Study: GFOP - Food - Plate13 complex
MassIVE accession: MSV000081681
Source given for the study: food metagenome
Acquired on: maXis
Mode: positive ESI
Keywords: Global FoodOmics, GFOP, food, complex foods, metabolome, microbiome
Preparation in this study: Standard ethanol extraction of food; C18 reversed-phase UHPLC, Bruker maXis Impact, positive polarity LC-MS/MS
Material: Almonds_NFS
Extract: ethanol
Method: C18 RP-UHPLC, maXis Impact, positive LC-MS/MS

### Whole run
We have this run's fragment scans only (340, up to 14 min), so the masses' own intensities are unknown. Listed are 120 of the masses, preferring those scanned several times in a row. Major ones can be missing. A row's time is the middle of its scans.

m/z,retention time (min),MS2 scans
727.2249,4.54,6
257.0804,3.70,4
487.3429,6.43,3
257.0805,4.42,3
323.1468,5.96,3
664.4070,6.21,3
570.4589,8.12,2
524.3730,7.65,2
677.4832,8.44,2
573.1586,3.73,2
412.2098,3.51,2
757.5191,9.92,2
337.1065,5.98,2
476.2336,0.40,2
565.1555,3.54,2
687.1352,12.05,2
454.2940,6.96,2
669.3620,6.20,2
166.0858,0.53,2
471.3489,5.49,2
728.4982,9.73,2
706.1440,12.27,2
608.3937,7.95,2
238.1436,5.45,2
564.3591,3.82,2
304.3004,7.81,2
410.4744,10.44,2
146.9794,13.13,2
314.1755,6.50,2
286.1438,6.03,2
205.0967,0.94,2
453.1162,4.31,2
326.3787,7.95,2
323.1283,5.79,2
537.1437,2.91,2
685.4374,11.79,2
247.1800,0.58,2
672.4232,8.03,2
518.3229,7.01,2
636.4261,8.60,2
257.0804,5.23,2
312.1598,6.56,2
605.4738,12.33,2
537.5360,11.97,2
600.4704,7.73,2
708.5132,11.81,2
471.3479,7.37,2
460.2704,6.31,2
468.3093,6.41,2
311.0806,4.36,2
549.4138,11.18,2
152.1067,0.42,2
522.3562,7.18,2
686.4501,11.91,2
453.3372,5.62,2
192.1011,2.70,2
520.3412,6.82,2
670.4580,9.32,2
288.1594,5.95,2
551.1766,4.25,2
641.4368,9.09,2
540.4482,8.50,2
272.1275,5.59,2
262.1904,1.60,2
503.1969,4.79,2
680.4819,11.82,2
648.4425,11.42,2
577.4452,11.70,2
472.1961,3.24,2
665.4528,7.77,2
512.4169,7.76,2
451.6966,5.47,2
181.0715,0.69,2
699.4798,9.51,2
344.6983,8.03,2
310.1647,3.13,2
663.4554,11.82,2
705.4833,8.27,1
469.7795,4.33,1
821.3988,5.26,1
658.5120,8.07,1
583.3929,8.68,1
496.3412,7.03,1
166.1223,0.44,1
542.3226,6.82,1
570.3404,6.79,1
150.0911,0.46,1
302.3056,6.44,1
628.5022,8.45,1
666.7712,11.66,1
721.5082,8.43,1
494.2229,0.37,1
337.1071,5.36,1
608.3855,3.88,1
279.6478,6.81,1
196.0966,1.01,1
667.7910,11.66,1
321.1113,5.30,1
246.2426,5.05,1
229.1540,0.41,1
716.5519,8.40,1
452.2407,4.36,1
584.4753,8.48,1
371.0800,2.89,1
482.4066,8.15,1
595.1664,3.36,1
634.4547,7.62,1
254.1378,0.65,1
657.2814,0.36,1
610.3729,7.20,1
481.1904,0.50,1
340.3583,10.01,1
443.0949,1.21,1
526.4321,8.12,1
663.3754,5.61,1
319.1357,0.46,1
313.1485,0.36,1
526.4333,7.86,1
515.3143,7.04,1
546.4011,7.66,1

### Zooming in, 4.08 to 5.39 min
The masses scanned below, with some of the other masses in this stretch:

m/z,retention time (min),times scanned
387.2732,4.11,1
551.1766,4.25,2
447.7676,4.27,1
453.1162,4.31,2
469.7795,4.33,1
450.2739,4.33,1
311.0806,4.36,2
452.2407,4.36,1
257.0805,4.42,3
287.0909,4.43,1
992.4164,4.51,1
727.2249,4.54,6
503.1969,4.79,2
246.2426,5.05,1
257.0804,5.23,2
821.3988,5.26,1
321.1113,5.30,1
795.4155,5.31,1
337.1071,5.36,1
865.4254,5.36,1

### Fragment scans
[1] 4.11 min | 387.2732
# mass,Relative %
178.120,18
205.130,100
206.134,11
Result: Composition C20H36N4NaO2+; not identified further.
Assigned peaks: 178.120 C9H17NNaO+; 205.130 C10H18N2NaO+ loss of C10H18N2O

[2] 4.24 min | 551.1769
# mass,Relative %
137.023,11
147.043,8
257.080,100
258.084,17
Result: Likely formula C26H30O13 ([M+H]+, ion C26H31O13+). Likely class: Flavonoids.
Assigned peaks: 137.023 C7H5O3+; 147.043 C9H7O2+; 257.080 C15H13O4+
Structure candidates for C26H30O13 [M+H]+, most likely first: Neoliquiritin 2''-apioside, O=C1CC(c2ccc(O)cc2)Oc2cc(OC3OC(CO)C(O)C(O)C3OC3OCC(O)(CO)C3O)ccc21 26%; Liquiritin apioside, O=C1CC(c2ccc(OC3OC(CO)C(O)C(O)C3OC3OCC(O)(CO)C3O)cc2)Oc2cc(O)ccc21 16%; Isoliquiritin apioside, O=C(C=Cc1ccc(OC2OC(CO)C(O)C(O)C2OC2OCC(O)(CO)C2O)cc1)c1ccc(O)cc1O 9%; Liguiritigenin-7-O-apiosyl-4'-O-glucoside, O=C1CC(c2ccc(OC3OC(CO)C(O)C(O)C3O)cc2)Oc2cc(OC3OCC(O)(CO)C3O)ccc21 5%; not listed 44%

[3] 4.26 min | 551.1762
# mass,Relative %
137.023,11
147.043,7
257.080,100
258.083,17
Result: Likely formula C26H30O13 ([M+H]+, ion C26H31O13+). Likely class: Flavonoids.
Assigned peaks: 137.023 C7H5O3+; 147.043 C9H7O2+; 257.080 C15H13O4+
Structure candidates for C26H30O13 [M+H]+, most likely first: Neoliquiritin 2''-apioside, O=C1CC(c2ccc(O)cc2)Oc2cc(OC3OC(CO)C(O)C(O)C3OC3OCC(O)(CO)C3O)ccc21 26%; Liquiritin apioside, O=C1CC(c2ccc(OC3OC(CO)C(O)C(O)C3OC3OCC(O)(CO)C3O)cc2)Oc2cc(O)ccc21 16%; Isoliquiritin apioside, O=C(C=Cc1ccc(OC2OC(CO)C(O)C(O)C2OC2OCC(O)(CO)C2O)cc1)c1ccc(O)cc1O 9%; Liguiritigenin-7-O-apiosyl-4'-O-glucoside, O=C1CC(c2ccc(OC3OC(CO)C(O)C(O)C3O)cc2)Oc2cc(OC3OCC(O)(CO)C3O)ccc21 5%; not listed 44%

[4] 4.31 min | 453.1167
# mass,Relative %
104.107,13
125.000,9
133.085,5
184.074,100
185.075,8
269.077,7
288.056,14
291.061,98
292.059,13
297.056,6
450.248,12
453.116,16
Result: Precursor loses C6H10O5 to 291.061. Low-mass fragments fit 104.107 C5H14NO+.

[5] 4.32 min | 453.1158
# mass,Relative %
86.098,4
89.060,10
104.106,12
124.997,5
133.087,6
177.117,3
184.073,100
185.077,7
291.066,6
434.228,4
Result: Low-mass fragments fit 104.106 C5H14NO+, 89.060 C4H9O2+. Candidate ion formulas, none certain: C19H21N2O11+ 0.09.

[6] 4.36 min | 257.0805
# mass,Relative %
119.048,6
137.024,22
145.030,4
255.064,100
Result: Ion formula probably C15H13O4+.

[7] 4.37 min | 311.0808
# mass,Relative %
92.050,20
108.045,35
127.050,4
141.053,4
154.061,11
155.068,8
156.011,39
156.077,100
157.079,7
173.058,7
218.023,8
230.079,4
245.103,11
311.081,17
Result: [M+H]+ of C12H14N4O4S, probably Sulfadimethoxine, COc1cc(NS(=O)(=O)c2ccc(N)cc2)nc(OC)n1. Likely class: Benzene and substituted derivatives.
Assigned peaks: 92.050 C6H6N+; 108.045 C6H6NO+; 154.061 C6H8N3O2+ loss of C6H7NO2S; 156.011 C6H6NO2S+ loss of C6H9N3O2; 156.077 C6H10N3O2+ loss of C6H5NO2S; 218.023 C6H8N3O4S+ loss of C6H7N; 245.103 C12H13N4O2+ loss of H2O2S; 311.081 C12H15N4O4S+ (precursor)
Structure candidates for C12H14N4O4S [M+H]+, most likely first: Sulfadimethoxine, COc1cc(NS(=O)(=O)c2ccc(N)cc2)nc(OC)n1 79%; sulphamoprine, COc1cc(OC)nc(NS(=O)(=O)c2ccc(N)cc2)n1 9%; Sulfadoxine, COc1ncnc(NS(=O)(=O)c2ccc(N)cc2)c1OC 5%; not listed 7%

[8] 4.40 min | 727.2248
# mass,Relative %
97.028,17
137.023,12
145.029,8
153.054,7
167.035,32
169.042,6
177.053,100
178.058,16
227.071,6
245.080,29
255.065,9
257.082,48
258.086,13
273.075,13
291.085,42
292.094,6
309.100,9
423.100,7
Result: Likely formula C36H38O16 ([M+H]+, ion C36H39O16+). Likely class: Flavonoids.
Assigned peaks: 97.028 C5H5O2+; 137.023 C7H5O3+; 145.029 C9H5O2+; 153.054 C8H9O3+; 167.035 C8H7O4+; 227.071 C14H11O3+; 245.080 C14H13O4+; 255.065 C15H11O4+; 257.082 C15H13O4+; 273.075 C15H13O5+; 291.085 C15H15O6+; 423.100 C12H23O16+
Structure candidates for C36H38O16 [M+H]+, most likely first: Licorice glycoside A, COc1cc(C=CC(=O)OCC2(O)COC(OC3C(Oc4ccc(C=CC(=O)c5ccc(O)cc5O)cc4)OC(CO)C(O)C3O)C2O)ccc1O 27%; Licorice glycoside C1, COc1cc(C=CC(=O)OCC2(O)COC(OC3C(Oc4ccc(C5CC(=O)c6ccc(O)cc6O5)cc4)OC(CO)C(O)C3O)C2O)ccc1O 26%; not listed 47%

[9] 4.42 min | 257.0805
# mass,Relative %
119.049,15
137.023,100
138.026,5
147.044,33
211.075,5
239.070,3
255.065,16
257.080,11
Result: Composition C15H13O4+; not identified further. Likely class: Linear 1,3-diarylpropanoids.
Assigned peaks: 119.049 C8H7O+ loss of C7H6O3; 137.023 C7H5O3+ loss of C8H8O; 147.044 C9H7O2+ loss of C6H6O2; 211.075 C14H11O2+ loss of CH2O2; 257.080 C15H13O4+ (precursor)

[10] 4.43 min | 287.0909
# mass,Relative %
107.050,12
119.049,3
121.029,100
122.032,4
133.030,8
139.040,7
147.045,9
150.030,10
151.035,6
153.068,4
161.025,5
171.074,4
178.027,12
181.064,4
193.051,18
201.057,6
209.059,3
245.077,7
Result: Level 2: licochalcone B | C16H14O5 | [M+H]+ | c1cc(O)ccc1C(=O)C=Cc1ccc(O)c(O)c1OC Regioisomers cannot be ruled out by MS2. (Phenylpropanoids and polyketides > Linear 1,3-diarylpropanoids).
Assigned peaks: 107.050 C7H7O+ loss of C9H8O4; 119.049 C8H7O+ loss of C8H8O4; 121.029 C7H5O2+ loss of C9H10O3; 139.040 C7H7O3+ loss of C9H8O2; 147.045 C9H7O2+ coumaroyl acylium; 161.025 C9H5O3+ loss of C7H10O2; 181.064 C13H9O+ loss of C3H6O4; 193.051 C10H9O4+ loss of C6H6O; 209.059 C14H9O2+ loss of C2H6O3

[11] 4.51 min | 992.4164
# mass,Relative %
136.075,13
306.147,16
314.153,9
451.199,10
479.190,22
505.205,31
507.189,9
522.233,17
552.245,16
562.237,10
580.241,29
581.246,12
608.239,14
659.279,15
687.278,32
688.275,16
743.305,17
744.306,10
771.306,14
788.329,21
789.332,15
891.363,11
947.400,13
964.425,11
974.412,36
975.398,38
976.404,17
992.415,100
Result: Ion C50H58N9O13+; neutral C50H57N9O13, RDBE 27; structure open.
Assigned peaks: 136.075 C8H10NO+; 947.400 C49H55N8O12+ loss of CH3NO; 964.425 C49H58N9O12+ loss of CO; 974.412 C50H56N9O12+ loss of H2O; 992.415 C50H58N9O13+ (precursor)

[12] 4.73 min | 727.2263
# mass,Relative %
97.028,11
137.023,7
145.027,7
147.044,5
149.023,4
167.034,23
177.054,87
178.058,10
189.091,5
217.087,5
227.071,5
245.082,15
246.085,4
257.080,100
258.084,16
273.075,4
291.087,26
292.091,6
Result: Composition C36H39O16+; not identified further. Likely class: Flavonoids.
Assigned peaks: 97.028 C5H5O2+; 137.023 C7H5O3+; 145.027 C9H5O2+; 147.044 C9H7O2+; 167.034 C8H7O4+; 177.054 C10H9O3+; 189.091 C12H13O2+; 217.087 C13H13O3+; 227.071 C14H11O3+; 245.082 C14H13O4+; 257.080 C15H13O4+; 291.087 C15H15O6+

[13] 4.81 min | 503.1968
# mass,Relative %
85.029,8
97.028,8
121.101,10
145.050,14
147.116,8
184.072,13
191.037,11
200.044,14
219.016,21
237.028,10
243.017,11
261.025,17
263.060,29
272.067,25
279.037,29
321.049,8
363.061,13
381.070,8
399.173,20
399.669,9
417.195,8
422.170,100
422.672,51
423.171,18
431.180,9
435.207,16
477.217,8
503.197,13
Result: Low-mass fragments fit 121.101 C9H13+, 85.029 C4H5O2+.

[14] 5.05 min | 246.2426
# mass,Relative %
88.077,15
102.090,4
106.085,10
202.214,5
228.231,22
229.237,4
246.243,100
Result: Composition C14H32NO2+; not identified further. Likely class: Fatty Acyls.
Assigned peaks: 228.231 C14H30NO+ loss of H2O; 246.243 C14H32NO2+ (precursor)

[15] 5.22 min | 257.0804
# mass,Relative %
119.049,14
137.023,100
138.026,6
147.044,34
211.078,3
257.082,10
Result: Likely isoliquiritigenin, O=C(C=Cc1ccc(O)cc1)c1ccc(O)cc1O or a close isomer (C15H12O4, [M+H]+). Likely class: Linear 1,3-diarylpropanoids.
Assigned peaks: 119.049 C8H7O+ loss of C7H6O3; 137.023 C7H5O3+ loss of C8H8O; 147.044 C9H7O2+ loss of C6H6O2; 257.082 C15H13O4+ (precursor)
Structure candidates for C15H12O4 [M+H]+, most likely first: isoliquiritigenin, O=C(C=Cc1ccc(O)cc1)c1ccc(O)cc1O 21%; Liquiritigenin, O=C1CC(c2ccc(O)cc2)Oc2cc(O)ccc21 12%; not listed 67%

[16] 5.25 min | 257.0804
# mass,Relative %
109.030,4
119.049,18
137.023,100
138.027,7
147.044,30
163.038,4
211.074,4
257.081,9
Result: Likely isoliquiritigenin, O=C(C=Cc1ccc(O)cc1)c1ccc(O)cc1O or a close isomer (C15H12O4, [M+H]+). Likely class: Linear 1,3-diarylpropanoids.
Assigned peaks: 119.049 C8H7O+ loss of C7H6O3; 137.023 C7H5O3+ loss of C8H8O; 147.044 C9H7O2+ loss of C6H6O2; 163.038 C9H7O3+ loss of C6H6O; 211.074 C14H11O2+ loss of CH2O2; 257.081 C15H13O4+ (precursor)
Structure candidates for C15H12O4 [M+H]+, most likely first: isoliquiritigenin, O=C(C=Cc1ccc(O)cc1)c1ccc(O)cc1O 21%; Liquiritigenin, O=C1CC(c2ccc(O)cc2)Oc2cc(O)ccc21 12%; not listed 67%

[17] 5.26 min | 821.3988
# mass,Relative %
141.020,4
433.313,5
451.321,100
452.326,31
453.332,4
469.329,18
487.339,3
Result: Likely formula C42H60O16 ([M+H]+, ion C42H61O16+).
Assigned peaks: 451.321 C30H43O3+; 469.329 C30H45O4+
Structure candidates for C42H60O16 [M+H]+, most likely first: Licoricesaponin E2, CC12CC(OC1=O)C1(C)CCC3(C)C(=CC(=O)C4C5(C)CCC(OC6OC(C(=O)O)C(O)C(O)C6OC6OC(C(=O)O)C(O)C(O)C6O)C(C)(C)C5CCC43C)C1C2 28%; CC1(C(=O)O)C=C2C3=CC(=O)C4C5(C)CCC(OC6OC(C(=O)O)C(O)C(O)C6OC6OC(C(=O)O)C(O)C(O)C6O)C(C)(C)C5CCC4(C)C3(C)CCC2(C)CC1 8%; not listed 64%

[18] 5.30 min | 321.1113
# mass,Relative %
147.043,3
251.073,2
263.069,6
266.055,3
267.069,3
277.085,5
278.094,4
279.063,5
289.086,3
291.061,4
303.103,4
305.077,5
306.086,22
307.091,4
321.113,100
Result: Likely formula C20H16O4 ([M+H]+, ion C20H17O4+).
Assigned peaks: 147.043 C9H7O2+ loss of C11H10O2; 263.069 C17H11O3+ loss of C3H6O; 277.085 C18H13O3+ loss of C2H4O; 279.063 C17H11O4+ loss of C3H6; 289.086 C19H13O3+ loss of CH4O; 303.103 C20H15O3+ loss of H2O; 321.113 C20H17O4+ (precursor)

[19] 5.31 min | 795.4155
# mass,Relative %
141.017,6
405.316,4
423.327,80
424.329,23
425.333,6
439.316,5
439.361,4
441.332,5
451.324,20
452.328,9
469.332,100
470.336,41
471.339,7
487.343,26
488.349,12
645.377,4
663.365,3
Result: Ion formula probably C41H63O15+.
Assigned peaks: 141.017 C6H5O4+; 405.316 C29H41O+; 423.327 C29H43O2+; 469.332 C30H45O4+; 487.343 C30H47O5+

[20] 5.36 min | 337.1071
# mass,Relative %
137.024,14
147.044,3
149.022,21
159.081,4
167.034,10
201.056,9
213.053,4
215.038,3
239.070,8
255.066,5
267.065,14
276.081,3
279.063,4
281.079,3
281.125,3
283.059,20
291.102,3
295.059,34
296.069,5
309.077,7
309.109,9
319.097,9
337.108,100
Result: Tentative: Glabrone (C20H16O5, [M+H]+), CC1(C)C=Cc2c(ccc(-c3coc4cc(O)ccc4c3=O)c2O)O1, or a close isomer. Compound class: Phenylpropanoids and polyketides > Isoflavonoids.
Assigned peaks: 137.024 C7H5O3+; 147.044 C9H7O2+ loss of C11H10O3; 149.022 C8H5O3+ loss of C12H12O2; 159.081 C11H11O+ loss of C9H6O4; 201.056 C12H9O3+ loss of C8H8O2; 239.070 C15H11O3+ loss of C5H6O2; 255.066 C15H11O4+ loss of C5H6O; 267.065 C16H11O4+ loss of C4H6O; 279.063 C17H11O4+ loss of C3H6O; 281.079 C17H13O4+ loss of C3H4O; 283.059 C16H11O5+ loss of C4H6; 291.102 C19H15O3+ loss of CH2O2; 295.059 C17H11O5+ loss of C3H6; 309.077 C18H13O5+ loss of C2H4; 319.097 C20H15O4+ loss of H2O; 337.108 C20H17O5+ (precursor)

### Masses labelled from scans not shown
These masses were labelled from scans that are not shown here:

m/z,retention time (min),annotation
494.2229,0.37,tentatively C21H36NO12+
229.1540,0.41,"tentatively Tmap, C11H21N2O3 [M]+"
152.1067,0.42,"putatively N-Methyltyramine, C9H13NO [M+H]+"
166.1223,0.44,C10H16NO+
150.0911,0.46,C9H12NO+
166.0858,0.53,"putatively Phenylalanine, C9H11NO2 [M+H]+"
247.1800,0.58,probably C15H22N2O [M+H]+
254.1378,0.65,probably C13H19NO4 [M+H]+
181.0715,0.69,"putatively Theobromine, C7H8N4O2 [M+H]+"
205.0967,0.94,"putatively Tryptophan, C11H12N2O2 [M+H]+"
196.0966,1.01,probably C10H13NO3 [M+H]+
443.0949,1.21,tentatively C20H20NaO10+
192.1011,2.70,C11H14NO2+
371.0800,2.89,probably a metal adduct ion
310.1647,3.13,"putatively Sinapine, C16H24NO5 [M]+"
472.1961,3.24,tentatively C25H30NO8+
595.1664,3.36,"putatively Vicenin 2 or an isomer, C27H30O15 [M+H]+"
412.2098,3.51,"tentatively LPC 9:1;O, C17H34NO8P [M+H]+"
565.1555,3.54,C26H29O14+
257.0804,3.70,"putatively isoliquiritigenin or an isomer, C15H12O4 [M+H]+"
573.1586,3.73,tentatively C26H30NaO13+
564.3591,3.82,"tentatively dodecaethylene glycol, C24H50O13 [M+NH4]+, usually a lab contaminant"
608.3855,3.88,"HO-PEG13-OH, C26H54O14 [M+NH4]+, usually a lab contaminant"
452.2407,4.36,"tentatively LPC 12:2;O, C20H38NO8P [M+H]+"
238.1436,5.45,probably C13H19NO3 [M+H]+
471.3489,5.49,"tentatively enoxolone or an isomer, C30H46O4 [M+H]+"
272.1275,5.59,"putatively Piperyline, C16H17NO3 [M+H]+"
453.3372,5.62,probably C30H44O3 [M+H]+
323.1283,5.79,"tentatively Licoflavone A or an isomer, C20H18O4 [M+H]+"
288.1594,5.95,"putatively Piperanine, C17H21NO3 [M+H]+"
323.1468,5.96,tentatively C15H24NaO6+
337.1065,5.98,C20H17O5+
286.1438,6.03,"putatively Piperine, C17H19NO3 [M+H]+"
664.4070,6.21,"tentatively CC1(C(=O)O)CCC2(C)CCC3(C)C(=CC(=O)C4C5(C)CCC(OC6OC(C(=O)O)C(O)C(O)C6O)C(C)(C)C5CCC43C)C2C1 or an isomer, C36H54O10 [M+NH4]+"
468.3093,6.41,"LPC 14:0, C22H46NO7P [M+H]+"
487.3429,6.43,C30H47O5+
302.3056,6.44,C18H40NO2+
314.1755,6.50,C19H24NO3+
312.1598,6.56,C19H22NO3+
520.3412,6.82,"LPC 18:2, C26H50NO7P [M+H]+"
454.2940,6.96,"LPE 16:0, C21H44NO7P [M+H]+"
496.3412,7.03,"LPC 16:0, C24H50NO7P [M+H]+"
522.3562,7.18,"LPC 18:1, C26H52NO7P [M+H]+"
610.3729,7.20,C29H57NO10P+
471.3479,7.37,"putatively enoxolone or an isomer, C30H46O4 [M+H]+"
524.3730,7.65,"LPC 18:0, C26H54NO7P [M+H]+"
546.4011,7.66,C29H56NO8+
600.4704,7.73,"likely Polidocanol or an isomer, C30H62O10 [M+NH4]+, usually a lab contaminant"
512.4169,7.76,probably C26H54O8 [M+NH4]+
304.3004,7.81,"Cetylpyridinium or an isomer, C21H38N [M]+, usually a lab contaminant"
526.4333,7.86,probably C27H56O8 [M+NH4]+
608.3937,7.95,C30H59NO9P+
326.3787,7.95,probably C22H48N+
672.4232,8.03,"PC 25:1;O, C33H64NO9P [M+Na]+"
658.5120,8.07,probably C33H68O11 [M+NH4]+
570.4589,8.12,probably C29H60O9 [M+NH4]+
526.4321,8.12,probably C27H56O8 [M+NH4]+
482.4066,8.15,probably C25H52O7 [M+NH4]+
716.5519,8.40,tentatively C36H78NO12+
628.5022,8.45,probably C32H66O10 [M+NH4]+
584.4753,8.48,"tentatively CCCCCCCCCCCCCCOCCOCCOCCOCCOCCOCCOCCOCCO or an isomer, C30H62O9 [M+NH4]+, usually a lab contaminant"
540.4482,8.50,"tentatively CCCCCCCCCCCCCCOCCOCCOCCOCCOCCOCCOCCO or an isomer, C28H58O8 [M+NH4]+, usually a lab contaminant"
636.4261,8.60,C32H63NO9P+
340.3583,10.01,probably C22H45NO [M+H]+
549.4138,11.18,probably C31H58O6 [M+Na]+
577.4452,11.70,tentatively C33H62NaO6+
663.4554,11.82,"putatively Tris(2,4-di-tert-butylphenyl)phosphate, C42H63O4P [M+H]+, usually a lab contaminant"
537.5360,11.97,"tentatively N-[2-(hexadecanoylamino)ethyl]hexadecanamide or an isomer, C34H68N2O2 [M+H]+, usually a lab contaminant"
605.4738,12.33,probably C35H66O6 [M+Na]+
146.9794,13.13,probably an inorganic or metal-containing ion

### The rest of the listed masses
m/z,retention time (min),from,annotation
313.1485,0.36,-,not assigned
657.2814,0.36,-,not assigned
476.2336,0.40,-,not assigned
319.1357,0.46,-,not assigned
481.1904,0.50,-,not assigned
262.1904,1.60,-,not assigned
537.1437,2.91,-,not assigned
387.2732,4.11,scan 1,C20H36N4NaO2+
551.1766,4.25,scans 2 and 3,probably C26H30O13 [M+H]+
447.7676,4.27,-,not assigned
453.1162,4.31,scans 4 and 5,not assigned
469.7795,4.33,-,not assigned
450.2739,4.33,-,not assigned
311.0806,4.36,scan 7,"likely Sulfadimethoxine, C12H14N4O4S [M+H]+, often an added standard"
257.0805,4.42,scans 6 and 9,tentatively C15H13O4+
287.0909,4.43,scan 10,"putatively licochalcone B, C16H14O5 [M+H]+"
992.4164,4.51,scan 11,C50H58N9O13+
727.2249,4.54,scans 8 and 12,probably C36H38O16 [M+H]+
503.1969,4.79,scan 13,not assigned
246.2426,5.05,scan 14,C14H32NO2+
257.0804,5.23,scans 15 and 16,"likely isoliquiritigenin or an isomer, C15H12O4 [M+H]+"
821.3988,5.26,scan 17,probably C42H60O16 [M+H]+
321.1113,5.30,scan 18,probably C20H16O4 [M+H]+
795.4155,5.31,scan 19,tentatively C41H63O15+
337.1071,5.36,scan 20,"tentatively Glabrone or an isomer, C20H16O5 [M+H]+"
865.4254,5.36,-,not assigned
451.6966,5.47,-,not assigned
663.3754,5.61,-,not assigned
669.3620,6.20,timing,probably [M+Na]+ of the molecule that gives 664.4070 (C36H54O10)
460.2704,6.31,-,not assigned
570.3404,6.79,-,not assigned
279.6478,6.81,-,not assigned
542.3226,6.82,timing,probably [M+Na]+ of the molecule that gives 520.3412 (LPC 18:2)
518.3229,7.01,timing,probably [M+Na]+ of the molecule that gives 496.3412 (LPC 16:0)
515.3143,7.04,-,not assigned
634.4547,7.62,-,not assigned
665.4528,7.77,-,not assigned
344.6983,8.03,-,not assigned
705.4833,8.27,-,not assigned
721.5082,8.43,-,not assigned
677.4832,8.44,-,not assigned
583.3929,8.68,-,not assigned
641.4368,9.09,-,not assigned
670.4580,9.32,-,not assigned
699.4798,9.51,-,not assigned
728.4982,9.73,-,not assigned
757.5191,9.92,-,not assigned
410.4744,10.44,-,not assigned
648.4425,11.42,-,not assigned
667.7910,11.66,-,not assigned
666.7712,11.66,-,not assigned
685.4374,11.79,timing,"probably [M+Na]+ of the molecule that gives 663.4554 (putatively Tris(2,4-di-tert-butylphenyl)phosphate), usually a lab contaminant"
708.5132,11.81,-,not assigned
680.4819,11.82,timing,"probably [M+NH4]+ of the molecule that gives 663.4554 (putatively Tris(2,4-di-tert-butylphenyl)phosphate), usually a lab contaminant"
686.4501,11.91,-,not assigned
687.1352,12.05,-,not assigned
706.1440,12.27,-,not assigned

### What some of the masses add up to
- At 6.21 min, 2 masses probably come from one molecule, tentatively CC1(C(=O)O)CCC2(C)CCC3(C)C(=CC(=O)C4C5(C)CCC(OC6OC(C(=O)O)C(O)C(O)C6O)C(C)(C)C5CCC43C)C2C1 or an isomer (C36H54O10): 664.4070 [M+NH4]+ and 669.3620 [M+Na]+.
- At 6.82 min, 2 masses probably come from one molecule, LPC 18:2 (C26H50NO7P): 520.3412 [M+H]+ and 542.3226 [M+Na]+.
- At 7.03 min, 2 masses probably come from one molecule, LPC 16:0 (C24H50NO7P): 496.3412 [M+H]+ and 518.3229 [M+Na]+.
- At 11.82 min, 3 masses probably come from one molecule, putatively Tris(2,4-di-tert-butylphenyl)phosphate (C42H63O4P), usually a lab contaminant: 663.4554 [M+H]+, 685.4374 [M+Na]+ and 680.4819 [M+NH4]+.